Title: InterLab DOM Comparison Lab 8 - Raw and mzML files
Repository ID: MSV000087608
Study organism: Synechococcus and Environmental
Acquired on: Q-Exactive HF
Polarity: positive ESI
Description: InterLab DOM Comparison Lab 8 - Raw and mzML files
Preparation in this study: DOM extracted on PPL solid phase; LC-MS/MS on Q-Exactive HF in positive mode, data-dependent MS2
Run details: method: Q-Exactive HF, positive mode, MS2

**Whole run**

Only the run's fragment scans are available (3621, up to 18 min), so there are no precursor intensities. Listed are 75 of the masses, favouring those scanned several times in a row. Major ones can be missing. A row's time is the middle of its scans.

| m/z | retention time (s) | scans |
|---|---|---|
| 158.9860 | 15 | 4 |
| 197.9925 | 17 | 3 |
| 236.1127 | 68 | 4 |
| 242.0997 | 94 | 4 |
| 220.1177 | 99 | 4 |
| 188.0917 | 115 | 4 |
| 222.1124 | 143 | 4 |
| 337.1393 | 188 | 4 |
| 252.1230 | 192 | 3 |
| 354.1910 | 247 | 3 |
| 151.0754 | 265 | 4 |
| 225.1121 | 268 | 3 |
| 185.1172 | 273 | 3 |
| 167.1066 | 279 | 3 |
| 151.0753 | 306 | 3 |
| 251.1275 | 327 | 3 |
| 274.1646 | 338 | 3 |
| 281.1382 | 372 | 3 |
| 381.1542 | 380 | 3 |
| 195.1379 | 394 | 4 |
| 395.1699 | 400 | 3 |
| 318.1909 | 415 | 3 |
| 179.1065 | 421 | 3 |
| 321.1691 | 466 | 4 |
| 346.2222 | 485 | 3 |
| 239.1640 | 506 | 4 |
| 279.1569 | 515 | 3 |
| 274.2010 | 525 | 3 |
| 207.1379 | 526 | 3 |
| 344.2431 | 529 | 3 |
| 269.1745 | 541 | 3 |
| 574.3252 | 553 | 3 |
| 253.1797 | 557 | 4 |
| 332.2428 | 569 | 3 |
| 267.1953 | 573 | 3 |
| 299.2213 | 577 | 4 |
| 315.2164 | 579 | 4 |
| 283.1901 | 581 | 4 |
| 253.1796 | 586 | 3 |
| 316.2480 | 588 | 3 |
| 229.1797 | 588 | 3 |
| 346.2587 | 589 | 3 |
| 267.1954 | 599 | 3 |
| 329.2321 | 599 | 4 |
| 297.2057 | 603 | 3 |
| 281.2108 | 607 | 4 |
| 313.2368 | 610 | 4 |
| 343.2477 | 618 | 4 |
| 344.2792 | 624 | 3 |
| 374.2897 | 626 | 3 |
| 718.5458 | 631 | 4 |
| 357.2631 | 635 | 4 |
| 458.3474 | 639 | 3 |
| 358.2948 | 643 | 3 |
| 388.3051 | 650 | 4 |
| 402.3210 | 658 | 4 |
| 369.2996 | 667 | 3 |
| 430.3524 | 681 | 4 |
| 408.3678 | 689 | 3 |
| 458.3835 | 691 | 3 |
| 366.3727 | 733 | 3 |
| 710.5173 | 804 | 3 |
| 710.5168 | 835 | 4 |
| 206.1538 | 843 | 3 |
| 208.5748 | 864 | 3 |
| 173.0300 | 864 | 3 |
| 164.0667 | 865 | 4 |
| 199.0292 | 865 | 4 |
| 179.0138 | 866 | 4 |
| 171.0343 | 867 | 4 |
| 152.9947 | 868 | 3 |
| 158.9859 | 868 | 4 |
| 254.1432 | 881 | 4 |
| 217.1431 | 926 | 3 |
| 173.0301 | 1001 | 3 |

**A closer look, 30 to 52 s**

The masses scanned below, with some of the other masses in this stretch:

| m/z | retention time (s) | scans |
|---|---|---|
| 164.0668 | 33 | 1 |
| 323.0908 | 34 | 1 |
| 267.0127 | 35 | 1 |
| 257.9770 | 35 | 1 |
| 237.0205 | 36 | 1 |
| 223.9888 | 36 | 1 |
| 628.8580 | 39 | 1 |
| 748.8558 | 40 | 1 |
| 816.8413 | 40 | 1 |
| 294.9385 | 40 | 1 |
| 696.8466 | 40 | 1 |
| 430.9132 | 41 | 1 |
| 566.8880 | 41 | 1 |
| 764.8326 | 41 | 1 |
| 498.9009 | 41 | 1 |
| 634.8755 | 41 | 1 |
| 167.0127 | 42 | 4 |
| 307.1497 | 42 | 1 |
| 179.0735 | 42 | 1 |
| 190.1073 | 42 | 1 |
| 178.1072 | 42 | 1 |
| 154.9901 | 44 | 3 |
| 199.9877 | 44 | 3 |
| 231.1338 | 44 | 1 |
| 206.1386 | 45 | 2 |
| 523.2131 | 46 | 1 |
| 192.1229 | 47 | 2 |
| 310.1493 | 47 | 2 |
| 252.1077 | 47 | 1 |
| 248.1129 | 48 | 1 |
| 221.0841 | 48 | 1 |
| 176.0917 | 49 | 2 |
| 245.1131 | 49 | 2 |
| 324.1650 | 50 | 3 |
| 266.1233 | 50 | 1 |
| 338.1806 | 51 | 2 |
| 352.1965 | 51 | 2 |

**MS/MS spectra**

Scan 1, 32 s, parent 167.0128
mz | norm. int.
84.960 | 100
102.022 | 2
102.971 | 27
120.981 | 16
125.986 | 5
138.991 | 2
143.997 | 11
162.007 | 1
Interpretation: Likely inorganic or metal-containing ion.

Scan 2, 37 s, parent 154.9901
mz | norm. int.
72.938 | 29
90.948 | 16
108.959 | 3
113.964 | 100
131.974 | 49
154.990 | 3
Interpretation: Likely inorganic or metal-containing ion.

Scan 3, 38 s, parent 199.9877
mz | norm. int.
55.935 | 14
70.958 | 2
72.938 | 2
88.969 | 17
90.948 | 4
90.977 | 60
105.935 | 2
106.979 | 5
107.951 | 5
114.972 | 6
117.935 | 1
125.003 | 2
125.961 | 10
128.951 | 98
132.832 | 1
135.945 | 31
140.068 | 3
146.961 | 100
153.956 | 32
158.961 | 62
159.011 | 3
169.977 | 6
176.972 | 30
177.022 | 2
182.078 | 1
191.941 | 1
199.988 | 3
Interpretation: Likely inorganic or metal-containing ion.

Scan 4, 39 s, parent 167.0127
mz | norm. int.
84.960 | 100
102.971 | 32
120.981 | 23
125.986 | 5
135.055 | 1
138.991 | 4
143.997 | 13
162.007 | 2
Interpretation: Likely inorganic or metal-containing ion.

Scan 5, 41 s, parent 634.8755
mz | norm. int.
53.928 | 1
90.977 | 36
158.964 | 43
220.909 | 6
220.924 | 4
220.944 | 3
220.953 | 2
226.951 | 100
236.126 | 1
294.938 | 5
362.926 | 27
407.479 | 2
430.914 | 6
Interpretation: Likely salt cluster ion.

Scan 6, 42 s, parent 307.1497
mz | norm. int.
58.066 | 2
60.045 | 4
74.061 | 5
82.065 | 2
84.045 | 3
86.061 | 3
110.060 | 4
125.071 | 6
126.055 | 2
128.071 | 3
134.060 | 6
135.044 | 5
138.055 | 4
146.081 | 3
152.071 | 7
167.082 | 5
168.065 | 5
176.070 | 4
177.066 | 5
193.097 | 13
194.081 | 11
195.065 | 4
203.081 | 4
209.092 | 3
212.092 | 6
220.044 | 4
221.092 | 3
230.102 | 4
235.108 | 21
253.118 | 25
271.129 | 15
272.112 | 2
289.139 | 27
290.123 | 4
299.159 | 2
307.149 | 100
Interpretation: C12H23N2O7+; most likely C12H22N2O7 as [M+H]+. No structure assigned.
Annotated peaks: 58.066 C3H8N+ | 60.045 C2H6NO+ | 74.061 C3H8NO+ | 82.065 C5H8N+ | 84.045 C4H6NO+ | 86.061 C4H8NO+ | 110.060 C6H8NO+ | 125.071 C6H9N2O+ | 126.055 C6H8NO2+ | 128.071 C6H10NO2+ | 134.060 C8H8NO+ | 135.044 C8H7O2+ | 138.055 C7H8NO2+ | 146.081 C6H12NO3+ | 152.071 C8H10NO2+ | 167.082 C8H11N2O2+ | 168.065 C8H10NO3+ | 176.070 C10H10NO2+ | 177.066 C9H9N2O2+ | 193.097 C10H13N2O2+ | 194.081 C10H12NO3+ | 195.065 C10H11O4+ | 203.081 C11H11N2O2+ | 212.092 C10H14NO4+ | 221.092 C11H13N2O3+ | 230.102 C10H16NO5+ | 235.108 C12H15N2O3+ | 253.118 C12H17N2O4+ | 271.129 C12H19N2O5+ | 289.139 C12H21N2O6+ | 307.149 precursor

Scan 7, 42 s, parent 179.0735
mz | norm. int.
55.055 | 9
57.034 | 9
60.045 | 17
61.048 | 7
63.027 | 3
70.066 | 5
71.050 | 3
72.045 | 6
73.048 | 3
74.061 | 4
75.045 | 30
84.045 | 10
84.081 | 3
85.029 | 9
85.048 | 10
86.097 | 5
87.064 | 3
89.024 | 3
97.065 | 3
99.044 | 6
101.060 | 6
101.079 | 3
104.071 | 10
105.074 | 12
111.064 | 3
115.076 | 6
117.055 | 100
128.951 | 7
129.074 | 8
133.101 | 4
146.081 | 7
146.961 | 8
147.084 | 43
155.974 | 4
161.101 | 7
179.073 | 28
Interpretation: C7H15O3S+; most likely C7H15O3S as [M]+. No structure assigned.
Annotated peaks: 55.055 C4H7+ | 57.034 C3H5O+ | 75.045 C3H7O2+ | 85.029 C4H5O2+ | 99.044 C5H7O2+ | 101.060 C5H9O2+ | 105.074 C5H13S+ | 115.076 C6H11O2+ | 117.055 C5H9O3+ | 179.073 precursor

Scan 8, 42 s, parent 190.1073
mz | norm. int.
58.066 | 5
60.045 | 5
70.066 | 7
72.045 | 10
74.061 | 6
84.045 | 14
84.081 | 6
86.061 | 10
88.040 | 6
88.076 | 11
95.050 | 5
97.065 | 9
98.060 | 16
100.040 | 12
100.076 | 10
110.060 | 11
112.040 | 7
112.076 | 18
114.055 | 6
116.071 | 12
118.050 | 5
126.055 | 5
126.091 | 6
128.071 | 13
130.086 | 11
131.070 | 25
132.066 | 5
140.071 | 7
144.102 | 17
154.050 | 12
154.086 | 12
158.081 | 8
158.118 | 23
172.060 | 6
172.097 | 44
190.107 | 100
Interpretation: The ion is C8H16NO4+.
Annotated peaks: 58.066 C3H8N+ | 60.045 C2H6NO+ | 70.066 C4H8N+ | 72.045 C3H6NO+ | 74.061 C3H8NO+ | 84.045 C4H6NO+ | 84.081 C5H10N+ | 86.061 C4H8NO+ | 88.040 C3H6NO2+ | 88.076 C4H10NO+ | 95.050 C6H7O+ | 97.065 C6H9O+ | 98.060 C5H8NO+ | 100.040 C4H6NO2+ | 100.076 C5H10NO+ | 110.060 C6H8NO+ | 112.040 C5H6NO2+ | 112.076 C6H10NO+ | 114.055 C5H8NO2+ | 116.071 C5H10NO2+ | 118.050 C4H8NO3+ | 126.055 C6H8NO2+ | 126.091 C7H12NO+ | 128.071 C6H10NO2+ | 130.086 C6H12NO2+ | 131.070 C6H11O3+ | 132.066 C5H10NO3+ | 140.071 C7H10NO2+ | 144.102 C7H14NO2+ | 154.086 C8H12NO2+ | 158.081 C7H12NO3+ | 172.097 C8H14NO3+ | 190.107 precursor

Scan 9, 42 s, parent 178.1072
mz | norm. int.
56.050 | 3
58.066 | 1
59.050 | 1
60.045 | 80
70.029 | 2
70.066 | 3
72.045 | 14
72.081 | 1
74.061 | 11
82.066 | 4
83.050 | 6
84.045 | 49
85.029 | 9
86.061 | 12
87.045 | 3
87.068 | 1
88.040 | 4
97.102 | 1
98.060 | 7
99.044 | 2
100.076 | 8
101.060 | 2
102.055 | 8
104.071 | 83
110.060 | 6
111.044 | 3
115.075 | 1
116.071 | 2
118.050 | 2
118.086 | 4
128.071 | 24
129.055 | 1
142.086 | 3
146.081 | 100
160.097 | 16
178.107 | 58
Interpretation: C7H16NO4+; most likely C7H15NO4 as [M+H]+. No structure assigned.
Annotated peaks: 60.045 C2H6NO+ | 72.045 C3H6NO+ | 74.061 C3H8NO+ | 83.050 C5H7O+ | 84.045 C4H6NO+ | 85.029 C4H5O2+ | 86.061 C4H8NO+ | 88.040 C3H6NO2+ | 98.060 C5H8NO+ | 100.076 C5H10NO+ | 102.055 C4H8NO2+ | 104.071 C4H10NO2+ | 110.060 C6H8NO+ | 118.086 C5H12NO2+ | 128.071 C6H10NO2+ | 146.081 C6H12NO3+ | 160.097 C7H14NO3+ | 178.107 precursor

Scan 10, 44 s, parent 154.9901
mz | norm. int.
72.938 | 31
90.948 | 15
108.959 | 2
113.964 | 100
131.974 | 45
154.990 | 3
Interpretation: Likely inorganic or metal-containing ion.

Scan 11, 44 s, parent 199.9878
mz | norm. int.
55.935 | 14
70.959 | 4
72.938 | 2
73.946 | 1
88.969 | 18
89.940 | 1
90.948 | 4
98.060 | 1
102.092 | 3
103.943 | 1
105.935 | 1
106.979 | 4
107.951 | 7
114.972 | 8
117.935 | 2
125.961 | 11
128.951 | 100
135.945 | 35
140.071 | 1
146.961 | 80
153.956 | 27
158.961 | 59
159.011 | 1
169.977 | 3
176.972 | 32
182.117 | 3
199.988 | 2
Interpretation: Likely inorganic or metal-containing ion.

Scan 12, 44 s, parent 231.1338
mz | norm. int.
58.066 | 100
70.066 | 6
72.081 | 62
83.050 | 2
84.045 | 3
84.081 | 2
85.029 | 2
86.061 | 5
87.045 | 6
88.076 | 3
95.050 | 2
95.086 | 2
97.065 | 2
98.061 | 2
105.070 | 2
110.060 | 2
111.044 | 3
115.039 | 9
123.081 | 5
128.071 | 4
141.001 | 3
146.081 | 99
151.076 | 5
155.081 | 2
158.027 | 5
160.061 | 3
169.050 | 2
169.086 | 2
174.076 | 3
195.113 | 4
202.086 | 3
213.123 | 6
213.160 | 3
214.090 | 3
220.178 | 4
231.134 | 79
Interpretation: The ion is C10H19N2O4+.
Annotated peaks: 58.066 C3H8N+ | 70.066 C4H8N+ | 72.081 C4H10N+ | 86.061 C4H8NO+ | 87.045 C4H7O2+ | 115.039 C5H7O3+ | 123.081 C8H11O+ | 146.081 C6H12NO3+ | 151.076 C9H11O2+ | 213.123 C10H17N2O3+ | 231.134 precursor

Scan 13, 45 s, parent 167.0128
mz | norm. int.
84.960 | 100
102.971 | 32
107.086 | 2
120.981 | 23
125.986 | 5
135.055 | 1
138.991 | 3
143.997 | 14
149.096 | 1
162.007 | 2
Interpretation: Likely inorganic or metal-containing ion.

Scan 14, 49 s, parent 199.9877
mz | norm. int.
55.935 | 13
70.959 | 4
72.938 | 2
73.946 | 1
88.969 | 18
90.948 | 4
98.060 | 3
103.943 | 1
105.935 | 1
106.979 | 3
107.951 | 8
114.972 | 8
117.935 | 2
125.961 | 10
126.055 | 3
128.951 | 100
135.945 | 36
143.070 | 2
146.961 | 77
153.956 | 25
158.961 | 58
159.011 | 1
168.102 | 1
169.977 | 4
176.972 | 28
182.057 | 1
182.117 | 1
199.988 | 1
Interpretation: Likely inorganic or metal-containing ion.

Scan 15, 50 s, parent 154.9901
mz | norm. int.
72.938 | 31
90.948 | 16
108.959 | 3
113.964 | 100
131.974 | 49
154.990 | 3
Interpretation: Likely inorganic or metal-containing ion.

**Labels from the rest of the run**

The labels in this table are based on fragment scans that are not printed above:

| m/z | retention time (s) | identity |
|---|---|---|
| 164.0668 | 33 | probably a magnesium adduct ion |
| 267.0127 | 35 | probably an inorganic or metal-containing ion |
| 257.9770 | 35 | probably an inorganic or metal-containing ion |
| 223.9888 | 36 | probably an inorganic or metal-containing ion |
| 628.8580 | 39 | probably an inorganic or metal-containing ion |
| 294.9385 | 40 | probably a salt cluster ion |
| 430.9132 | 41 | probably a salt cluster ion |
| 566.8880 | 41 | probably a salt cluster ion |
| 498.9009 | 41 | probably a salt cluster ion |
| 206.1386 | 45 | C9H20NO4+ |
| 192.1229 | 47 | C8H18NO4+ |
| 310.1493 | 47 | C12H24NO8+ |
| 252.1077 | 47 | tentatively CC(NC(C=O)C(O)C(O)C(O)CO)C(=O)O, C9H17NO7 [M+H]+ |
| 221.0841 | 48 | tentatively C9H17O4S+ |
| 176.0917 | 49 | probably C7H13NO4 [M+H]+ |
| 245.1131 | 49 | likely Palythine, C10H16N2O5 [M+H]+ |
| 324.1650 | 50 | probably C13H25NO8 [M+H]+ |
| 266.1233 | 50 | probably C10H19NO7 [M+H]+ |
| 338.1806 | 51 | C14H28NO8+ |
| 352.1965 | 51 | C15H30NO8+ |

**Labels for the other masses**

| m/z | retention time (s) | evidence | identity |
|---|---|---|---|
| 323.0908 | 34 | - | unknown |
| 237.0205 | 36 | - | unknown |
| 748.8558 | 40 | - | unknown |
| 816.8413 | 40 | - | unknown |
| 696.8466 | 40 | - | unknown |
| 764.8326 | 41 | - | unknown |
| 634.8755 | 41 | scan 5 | probably a salt cluster ion |
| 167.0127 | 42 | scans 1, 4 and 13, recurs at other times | probably an inorganic or metal-containing ion (perhaps background, or a peak's tail) |
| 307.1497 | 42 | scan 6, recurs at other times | probably C12H22N2O7 [M+H]+ (perhaps background, or a peak's tail) |
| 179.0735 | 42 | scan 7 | probably C7H15O3S [M]+ |
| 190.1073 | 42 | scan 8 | C8H16NO4+ |
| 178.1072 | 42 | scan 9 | probably C7H15NO4 [M+H]+ |
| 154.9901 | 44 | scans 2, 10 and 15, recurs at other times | probably an inorganic or metal-containing ion (perhaps background, or a peak's tail) |
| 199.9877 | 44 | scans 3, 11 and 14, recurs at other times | probably an inorganic or metal-containing ion (perhaps background, or a peak's tail) |
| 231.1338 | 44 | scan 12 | C10H19N2O4+ |
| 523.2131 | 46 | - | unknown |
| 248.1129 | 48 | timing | probably [M+H-H2O]+ of the molecule that gives 266.1233 (C10H19NO7) |

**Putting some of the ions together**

- At 50 s, 2 masses probably come from one molecule, C10H19NO7: 266.1233 [M+H]+ and 248.1129 [M+H-H2O]+.